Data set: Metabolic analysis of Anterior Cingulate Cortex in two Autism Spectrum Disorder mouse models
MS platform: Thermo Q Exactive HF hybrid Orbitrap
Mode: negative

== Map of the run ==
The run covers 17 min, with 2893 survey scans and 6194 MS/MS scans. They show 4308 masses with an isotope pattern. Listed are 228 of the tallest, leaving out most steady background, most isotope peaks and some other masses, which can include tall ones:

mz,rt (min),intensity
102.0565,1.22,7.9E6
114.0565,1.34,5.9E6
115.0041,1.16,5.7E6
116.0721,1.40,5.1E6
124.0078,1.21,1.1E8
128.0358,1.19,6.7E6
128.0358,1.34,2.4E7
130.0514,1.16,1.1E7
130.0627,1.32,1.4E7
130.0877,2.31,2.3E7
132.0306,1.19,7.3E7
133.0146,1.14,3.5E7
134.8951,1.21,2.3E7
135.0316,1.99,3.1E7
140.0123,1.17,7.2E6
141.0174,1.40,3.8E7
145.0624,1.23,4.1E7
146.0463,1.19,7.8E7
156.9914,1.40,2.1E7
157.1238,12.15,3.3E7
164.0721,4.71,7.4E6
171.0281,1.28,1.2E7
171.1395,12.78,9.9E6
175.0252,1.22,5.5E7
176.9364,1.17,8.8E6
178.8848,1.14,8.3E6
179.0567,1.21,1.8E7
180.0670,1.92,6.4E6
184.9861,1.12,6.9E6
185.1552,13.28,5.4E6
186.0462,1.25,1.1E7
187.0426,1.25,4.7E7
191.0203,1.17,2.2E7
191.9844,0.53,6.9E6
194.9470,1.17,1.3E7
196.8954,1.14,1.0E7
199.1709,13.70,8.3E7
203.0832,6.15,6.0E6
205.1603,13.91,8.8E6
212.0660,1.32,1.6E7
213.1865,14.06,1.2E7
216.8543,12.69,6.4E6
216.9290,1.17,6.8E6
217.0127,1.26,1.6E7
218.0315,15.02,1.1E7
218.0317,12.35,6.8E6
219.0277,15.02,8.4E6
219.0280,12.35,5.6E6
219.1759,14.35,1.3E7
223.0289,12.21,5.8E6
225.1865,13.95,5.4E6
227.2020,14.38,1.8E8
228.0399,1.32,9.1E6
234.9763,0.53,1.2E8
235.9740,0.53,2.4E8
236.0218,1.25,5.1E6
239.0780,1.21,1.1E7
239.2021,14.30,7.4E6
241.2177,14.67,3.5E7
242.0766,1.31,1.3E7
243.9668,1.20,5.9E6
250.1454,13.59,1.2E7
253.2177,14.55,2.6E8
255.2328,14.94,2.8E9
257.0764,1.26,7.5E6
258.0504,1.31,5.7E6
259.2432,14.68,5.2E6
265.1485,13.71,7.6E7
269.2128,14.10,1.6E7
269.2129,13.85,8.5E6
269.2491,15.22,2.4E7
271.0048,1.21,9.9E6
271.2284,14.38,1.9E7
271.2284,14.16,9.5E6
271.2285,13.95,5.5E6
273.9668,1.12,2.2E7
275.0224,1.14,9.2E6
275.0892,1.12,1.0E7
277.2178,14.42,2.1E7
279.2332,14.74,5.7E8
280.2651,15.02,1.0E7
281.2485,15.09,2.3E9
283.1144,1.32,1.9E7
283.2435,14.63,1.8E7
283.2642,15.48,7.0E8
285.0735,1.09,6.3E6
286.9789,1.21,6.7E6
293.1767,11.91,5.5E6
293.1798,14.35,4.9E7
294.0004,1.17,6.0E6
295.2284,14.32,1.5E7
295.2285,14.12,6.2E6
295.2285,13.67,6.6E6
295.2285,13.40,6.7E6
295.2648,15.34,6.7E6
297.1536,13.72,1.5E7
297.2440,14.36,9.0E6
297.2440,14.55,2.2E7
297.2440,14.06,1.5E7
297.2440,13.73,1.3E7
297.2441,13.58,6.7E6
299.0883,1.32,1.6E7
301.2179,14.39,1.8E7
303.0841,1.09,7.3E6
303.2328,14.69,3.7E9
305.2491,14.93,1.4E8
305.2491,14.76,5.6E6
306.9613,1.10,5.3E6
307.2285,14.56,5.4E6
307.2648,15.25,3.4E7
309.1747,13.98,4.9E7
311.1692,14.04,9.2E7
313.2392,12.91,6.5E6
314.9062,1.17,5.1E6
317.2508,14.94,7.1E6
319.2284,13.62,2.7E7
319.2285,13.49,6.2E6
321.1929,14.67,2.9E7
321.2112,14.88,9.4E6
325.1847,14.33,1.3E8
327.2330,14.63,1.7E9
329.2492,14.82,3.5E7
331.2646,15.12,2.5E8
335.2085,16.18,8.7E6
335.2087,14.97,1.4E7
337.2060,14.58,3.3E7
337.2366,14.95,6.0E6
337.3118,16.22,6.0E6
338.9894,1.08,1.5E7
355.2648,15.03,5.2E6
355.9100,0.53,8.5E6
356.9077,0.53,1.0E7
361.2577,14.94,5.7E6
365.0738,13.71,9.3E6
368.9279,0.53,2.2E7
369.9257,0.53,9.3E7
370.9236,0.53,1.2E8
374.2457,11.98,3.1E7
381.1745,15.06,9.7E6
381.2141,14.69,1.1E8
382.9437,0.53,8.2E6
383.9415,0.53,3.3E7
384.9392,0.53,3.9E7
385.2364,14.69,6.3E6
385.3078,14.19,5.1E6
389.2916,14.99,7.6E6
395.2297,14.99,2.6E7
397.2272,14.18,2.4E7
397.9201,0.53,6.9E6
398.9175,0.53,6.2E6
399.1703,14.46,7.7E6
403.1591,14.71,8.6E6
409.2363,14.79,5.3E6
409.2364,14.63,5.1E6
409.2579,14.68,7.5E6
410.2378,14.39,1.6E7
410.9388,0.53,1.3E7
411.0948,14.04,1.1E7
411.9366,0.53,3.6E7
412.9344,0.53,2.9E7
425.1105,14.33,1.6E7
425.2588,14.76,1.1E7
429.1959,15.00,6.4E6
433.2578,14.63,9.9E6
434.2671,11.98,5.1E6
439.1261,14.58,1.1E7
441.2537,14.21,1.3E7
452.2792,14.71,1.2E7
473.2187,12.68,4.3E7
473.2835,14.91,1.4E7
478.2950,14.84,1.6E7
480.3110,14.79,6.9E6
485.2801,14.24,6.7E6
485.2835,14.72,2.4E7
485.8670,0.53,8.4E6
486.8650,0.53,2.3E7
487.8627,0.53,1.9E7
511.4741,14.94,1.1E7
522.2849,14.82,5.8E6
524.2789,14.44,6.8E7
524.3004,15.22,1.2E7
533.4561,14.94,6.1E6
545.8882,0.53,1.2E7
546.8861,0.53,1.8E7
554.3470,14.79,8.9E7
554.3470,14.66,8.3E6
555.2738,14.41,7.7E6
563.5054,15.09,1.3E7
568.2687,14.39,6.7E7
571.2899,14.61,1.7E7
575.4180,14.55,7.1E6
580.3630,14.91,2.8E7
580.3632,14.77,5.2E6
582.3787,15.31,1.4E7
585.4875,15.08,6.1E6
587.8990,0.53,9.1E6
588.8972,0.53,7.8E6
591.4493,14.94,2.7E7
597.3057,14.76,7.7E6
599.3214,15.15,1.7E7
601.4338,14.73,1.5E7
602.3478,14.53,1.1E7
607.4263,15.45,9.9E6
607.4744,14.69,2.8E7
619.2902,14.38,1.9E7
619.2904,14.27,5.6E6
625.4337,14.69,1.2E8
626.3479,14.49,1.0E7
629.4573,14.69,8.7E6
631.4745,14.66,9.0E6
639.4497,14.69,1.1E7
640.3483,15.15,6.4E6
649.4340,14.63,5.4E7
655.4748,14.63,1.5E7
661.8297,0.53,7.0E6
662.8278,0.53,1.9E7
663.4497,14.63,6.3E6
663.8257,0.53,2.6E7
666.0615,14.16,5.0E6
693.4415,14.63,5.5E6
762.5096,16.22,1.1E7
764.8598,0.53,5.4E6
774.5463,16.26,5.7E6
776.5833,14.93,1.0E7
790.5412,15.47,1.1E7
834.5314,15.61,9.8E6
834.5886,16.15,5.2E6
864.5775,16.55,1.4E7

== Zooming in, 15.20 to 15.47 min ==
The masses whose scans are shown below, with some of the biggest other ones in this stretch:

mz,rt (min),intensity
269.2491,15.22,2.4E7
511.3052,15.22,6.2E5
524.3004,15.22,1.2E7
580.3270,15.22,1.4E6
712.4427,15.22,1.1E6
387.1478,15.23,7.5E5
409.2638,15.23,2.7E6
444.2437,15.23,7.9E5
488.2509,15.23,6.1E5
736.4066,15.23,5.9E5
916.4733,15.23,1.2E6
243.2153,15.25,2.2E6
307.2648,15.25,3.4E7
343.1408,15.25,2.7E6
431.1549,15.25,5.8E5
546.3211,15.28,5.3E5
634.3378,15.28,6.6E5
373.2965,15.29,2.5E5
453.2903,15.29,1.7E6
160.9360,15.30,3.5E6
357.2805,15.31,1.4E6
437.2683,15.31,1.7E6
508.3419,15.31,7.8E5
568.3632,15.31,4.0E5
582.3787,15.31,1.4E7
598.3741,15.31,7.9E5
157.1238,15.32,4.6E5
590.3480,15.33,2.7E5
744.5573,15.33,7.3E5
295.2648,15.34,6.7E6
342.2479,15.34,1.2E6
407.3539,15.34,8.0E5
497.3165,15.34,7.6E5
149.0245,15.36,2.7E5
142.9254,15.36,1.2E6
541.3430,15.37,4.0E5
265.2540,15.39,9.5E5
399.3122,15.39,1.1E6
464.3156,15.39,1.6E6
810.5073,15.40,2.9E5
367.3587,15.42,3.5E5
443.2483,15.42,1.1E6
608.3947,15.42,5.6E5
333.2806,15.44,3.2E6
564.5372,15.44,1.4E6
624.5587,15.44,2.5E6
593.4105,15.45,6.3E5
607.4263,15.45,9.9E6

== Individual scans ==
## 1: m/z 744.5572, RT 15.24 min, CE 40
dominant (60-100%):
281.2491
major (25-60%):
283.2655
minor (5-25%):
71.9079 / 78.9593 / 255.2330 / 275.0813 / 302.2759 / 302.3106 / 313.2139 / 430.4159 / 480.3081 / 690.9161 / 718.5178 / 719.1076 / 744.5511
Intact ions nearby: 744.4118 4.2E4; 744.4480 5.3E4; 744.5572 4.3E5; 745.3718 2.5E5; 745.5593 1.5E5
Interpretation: Ion C41H79NO8P-, likely [M-H]- of C41H80NO8P; structure open. Likely class: Glycerophospholipids.
Peak formulas, by exact mass:
78.9593 O3P-
255.2330 C16H31O2-
281.2491 C18H33O2-
283.2655 C18H35O2-
744.5511 C41H79NO8P- (precursor)

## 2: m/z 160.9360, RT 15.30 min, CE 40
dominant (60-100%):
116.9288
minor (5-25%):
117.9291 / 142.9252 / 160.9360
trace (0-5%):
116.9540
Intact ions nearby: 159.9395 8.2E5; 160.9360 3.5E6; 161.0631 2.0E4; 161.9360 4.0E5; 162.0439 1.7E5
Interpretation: Likely inorganic or metal-containing ion.

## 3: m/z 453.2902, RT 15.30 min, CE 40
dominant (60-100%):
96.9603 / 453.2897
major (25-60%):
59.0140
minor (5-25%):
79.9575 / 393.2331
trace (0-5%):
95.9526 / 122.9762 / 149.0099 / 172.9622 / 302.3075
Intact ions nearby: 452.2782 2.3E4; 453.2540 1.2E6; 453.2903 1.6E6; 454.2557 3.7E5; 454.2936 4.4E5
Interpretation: Ion C22H45O7S-, likely [M-H]- of C22H46O7S; structure open. Likely class: Organic sulfuric acids and derivatives.
Possible structures for C22H46O7S [M-H]- (probability):
2-[2-(2-hexadecoxyethoxy)ethoxy]ethyl hydrogen sulfate, CCCCCCCCCCCCCCCCOCCOCCOCCOS(=O)(=O)O: 43%
something else: 57%
Peak formulas, by exact mass:
59.0140 C2H3O2-
96.9603 HO4S-
122.9762 C2H3O4S-
393.2331 C19H37O6S-
453.2897 C22H45O7S- (precursor)

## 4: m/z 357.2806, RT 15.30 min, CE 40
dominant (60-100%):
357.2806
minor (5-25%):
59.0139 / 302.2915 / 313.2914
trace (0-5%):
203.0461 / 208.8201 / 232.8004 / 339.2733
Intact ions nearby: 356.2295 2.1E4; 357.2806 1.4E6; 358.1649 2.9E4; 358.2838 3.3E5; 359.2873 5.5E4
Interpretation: The ion is C24H37O2-.

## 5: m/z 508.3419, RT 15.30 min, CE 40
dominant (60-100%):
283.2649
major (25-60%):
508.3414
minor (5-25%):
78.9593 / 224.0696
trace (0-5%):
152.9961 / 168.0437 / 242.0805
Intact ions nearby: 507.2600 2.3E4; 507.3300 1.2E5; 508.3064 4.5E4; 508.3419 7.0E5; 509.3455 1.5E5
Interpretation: The ion is C25H51NO7P-. Likely class: Glycerophospholipids.
Peak formulas, by exact mass:
78.9593 O3P-
224.0696 C7H15NO5P-
283.2649 C18H35O2-
508.3414 C25H51NO7P- (precursor)

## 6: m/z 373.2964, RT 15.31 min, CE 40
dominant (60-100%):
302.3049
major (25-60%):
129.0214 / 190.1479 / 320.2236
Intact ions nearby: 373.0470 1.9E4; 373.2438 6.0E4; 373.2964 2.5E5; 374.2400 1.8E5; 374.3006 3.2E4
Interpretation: Best ion formula, uncertain: C21H41O5-. Some main peaks are unassigned, so the spectrum may be mixed.

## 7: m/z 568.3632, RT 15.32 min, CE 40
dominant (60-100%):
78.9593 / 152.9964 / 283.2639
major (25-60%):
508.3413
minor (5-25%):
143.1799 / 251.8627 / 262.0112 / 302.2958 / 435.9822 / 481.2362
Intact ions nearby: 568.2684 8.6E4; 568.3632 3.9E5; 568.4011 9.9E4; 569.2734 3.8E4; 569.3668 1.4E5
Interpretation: Level 3: LPC 18:0 | C26H54NO7P | [M+HCOO]-. Branching and the place of the chain on the backbone are not determined.
Peak formulas, by exact mass:
78.9593 O3P-
152.9964 C3H6O5P-
508.3413 C25H51NO7P-

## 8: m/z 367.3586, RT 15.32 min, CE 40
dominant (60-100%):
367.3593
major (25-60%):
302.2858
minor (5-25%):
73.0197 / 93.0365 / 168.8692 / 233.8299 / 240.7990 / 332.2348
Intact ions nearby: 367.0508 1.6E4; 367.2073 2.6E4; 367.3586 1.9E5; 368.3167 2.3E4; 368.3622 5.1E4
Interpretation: Best ion formula, uncertain: C24H47O2-. A better scan would help confirm this.

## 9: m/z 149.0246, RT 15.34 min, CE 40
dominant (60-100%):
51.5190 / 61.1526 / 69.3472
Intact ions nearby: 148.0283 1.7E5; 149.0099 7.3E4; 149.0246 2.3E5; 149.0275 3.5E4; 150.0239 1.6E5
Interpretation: Best ion formula, uncertain: C8H5O3-. A better scan would help confirm this.

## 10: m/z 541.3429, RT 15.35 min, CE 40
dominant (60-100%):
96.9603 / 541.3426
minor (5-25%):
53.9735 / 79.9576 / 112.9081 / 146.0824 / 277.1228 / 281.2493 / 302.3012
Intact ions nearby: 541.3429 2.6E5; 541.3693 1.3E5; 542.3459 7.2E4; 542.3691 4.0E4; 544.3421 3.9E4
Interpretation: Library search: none. Formula candidates: C26H53O9S- 0.11.

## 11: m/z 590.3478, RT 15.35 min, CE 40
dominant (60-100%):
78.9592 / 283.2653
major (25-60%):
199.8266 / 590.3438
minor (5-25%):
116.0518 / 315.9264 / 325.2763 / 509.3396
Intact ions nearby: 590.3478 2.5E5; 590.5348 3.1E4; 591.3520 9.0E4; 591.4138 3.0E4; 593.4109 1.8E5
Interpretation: Best ion formula, uncertain: C27H54NNaO9P-. Another ion of the same compound would help confirm this.
Peak formulas, by exact mass:
78.9592 O3P-
116.0518 C8H6N-
283.2653 C18H35O2-
325.2763 C20H37O3-
590.3438 C27H54NNaO9P- (precursor)

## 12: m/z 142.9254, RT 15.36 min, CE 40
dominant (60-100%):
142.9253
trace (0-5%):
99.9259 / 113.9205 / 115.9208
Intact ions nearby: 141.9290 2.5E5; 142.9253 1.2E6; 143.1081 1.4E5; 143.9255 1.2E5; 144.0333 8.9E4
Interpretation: Best ion formula, uncertain: C3BrN2-. A better scan would help confirm this.

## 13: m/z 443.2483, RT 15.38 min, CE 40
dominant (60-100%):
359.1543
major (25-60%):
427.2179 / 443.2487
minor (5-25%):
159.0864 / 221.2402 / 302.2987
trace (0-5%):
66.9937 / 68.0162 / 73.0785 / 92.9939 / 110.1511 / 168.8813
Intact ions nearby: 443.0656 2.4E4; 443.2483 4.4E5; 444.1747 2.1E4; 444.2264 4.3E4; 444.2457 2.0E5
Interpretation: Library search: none. Formula candidates: C23H39O6S- 0.69; C26H36ClN2O2- 0.09. The first would be C23H40O6S as [M-H]-. If C23H39O6S-: fragment formulas: 427.2179 C22H35O6S-, 359.1543 C17H27O6S-.

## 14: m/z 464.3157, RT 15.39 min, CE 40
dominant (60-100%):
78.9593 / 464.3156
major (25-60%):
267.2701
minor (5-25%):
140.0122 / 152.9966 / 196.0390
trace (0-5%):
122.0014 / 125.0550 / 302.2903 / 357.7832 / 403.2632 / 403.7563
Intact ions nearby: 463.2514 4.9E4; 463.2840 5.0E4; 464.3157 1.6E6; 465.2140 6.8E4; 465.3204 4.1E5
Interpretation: The ion is C23H47NO6P-. Likely class: Glycerophospholipids.
Peak formulas, by exact mass:
78.9593 O3P-
122.0014 C2H5NO3P-
140.0122 C2H7NO4P-
152.9966 C3H6O5P-
196.0390 C5H11NO5P-
267.2701 C18H35O-
464.3156 C23H47NO6P- (precursor)

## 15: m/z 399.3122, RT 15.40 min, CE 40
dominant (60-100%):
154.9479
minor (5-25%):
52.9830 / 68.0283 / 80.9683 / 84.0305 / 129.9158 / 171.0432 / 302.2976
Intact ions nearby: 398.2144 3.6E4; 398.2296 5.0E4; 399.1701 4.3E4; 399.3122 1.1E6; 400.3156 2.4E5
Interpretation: Best ion formula, uncertain: C23H43O5-. Some main peaks are unassigned, so the spectrum may be mixed.

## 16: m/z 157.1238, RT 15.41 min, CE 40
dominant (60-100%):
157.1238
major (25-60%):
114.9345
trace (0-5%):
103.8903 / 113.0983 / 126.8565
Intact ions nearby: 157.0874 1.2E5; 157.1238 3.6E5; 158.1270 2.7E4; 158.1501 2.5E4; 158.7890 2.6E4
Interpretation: Ion C9H17O2-, likely [M-H]- of C9H18O2; structure open.

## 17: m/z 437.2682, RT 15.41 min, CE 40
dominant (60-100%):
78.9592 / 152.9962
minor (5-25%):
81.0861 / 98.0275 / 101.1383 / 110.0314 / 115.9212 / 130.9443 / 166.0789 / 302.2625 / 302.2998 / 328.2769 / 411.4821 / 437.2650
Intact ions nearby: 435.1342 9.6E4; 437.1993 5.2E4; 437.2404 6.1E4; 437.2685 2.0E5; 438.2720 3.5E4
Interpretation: Tentatively the lipid LPA 18:0 (C21H43O7P, [M-H]-). A better scan would help confirm this.
Peak formulas, by exact mass:
78.9592 O3P-
152.9962 C3H6O5P-
437.2650 C21H42O7P- (precursor)

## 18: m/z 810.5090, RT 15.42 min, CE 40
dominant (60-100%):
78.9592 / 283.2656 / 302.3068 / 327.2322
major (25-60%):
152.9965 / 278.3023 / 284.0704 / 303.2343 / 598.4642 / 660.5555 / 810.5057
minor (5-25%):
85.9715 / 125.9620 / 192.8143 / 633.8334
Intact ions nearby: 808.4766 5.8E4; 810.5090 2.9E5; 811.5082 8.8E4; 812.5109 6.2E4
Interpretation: Likely the lipid PE 42:10 (C47H74NO8P, [M-H]-). A better scan would help confirm this.
Peak formulas, by exact mass:
78.9592 O3P-
152.9965 C3H6O5P-
283.2656 C18H35O2-
284.0704 C12H15NO5P-
302.3068 C18H40NO2-
303.2343 C20H31O2-
327.2322 C15H36O5P-
810.5057 C47H73NO8P- (precursor)

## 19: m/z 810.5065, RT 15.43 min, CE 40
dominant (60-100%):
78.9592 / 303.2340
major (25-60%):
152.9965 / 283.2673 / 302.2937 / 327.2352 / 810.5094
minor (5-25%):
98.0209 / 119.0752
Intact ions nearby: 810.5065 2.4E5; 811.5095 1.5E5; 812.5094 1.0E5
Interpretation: Likely the lipid PE 42:10 (C47H74NO8P, [M-H]-). A better scan would help confirm this.
Peak formulas, by exact mass:
78.9592 O3P-
119.0752 C8H9N-•
152.9965 C3H6O5P-
303.2340 C20H31O2-
810.5094 C47H73NO8P- (precursor)

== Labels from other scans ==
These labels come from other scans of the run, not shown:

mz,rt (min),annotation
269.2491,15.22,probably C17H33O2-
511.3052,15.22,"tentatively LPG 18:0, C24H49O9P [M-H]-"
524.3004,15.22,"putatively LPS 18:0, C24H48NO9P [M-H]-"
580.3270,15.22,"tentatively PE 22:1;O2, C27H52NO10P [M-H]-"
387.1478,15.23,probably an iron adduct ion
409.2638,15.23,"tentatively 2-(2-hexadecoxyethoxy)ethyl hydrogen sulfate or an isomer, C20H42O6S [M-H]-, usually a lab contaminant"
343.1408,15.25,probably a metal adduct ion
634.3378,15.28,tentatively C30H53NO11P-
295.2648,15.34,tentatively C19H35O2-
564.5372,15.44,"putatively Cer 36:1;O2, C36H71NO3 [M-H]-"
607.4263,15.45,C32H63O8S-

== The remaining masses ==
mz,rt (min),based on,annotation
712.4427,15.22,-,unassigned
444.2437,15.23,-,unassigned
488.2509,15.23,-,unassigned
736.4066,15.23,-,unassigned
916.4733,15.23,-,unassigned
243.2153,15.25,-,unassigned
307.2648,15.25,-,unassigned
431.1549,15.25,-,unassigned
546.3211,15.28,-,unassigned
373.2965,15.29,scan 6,tentatively C21H41O5- (the spectrum may be mixed)
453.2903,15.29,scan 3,probably C22H46O7S [M-H]-
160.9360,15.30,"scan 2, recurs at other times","probably an inorganic or metal-containing ion (perhaps background, or a peak's tail)"
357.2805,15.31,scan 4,probably C24H37O2-
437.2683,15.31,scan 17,"tentatively LPA 18:0, C21H43O7P [M-H]-"
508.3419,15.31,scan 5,C25H51NO7P-
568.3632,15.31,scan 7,"LPC 18:0, C26H54NO7P [M+HCOO]-"
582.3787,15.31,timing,probably [M+CH3COO]- of the molecule that gives 568.3632 (LPC 18:0)
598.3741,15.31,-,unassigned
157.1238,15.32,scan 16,probably C9H18O2 [M-H]-
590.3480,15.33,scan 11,tentatively C27H54NNaO9P-
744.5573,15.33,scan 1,probably C41H80NO8P [M-H]-
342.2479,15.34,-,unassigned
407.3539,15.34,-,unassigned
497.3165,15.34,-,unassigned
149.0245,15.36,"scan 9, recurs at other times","tentatively C8H5O3- (perhaps background, or a peak's tail)"
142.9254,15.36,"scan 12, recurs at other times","tentatively C3BrN2- (perhaps background, or a peak's tail)"
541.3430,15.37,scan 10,unassigned
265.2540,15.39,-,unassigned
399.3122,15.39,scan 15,tentatively C23H43O5- (the spectrum may be mixed)
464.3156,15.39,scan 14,C23H47NO6P-
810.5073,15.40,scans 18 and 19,"likely PE 42:10, C47H74NO8P [M-H]-"
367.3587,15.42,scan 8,tentatively C24H47O2-
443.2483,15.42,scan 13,unassigned
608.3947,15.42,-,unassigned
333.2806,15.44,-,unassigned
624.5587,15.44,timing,probably [M+CH3COO]- of the molecule that gives 564.5372 (putatively Cer 36:1;O2)
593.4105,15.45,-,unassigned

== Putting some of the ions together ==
- At 15.31 min, 2 masses probably come from one molecule, LPC 18:0 (C26H54NO7P): 568.3632 [M+HCOO]- and 582.3787 [M+CH3COO]-.
- At 15.44 min, 2 masses probably come from one molecule, putatively Cer 36:1;O2 (C36H71NO3): 564.5372 [M-H]- and 624.5587 [M+CH3COO]-.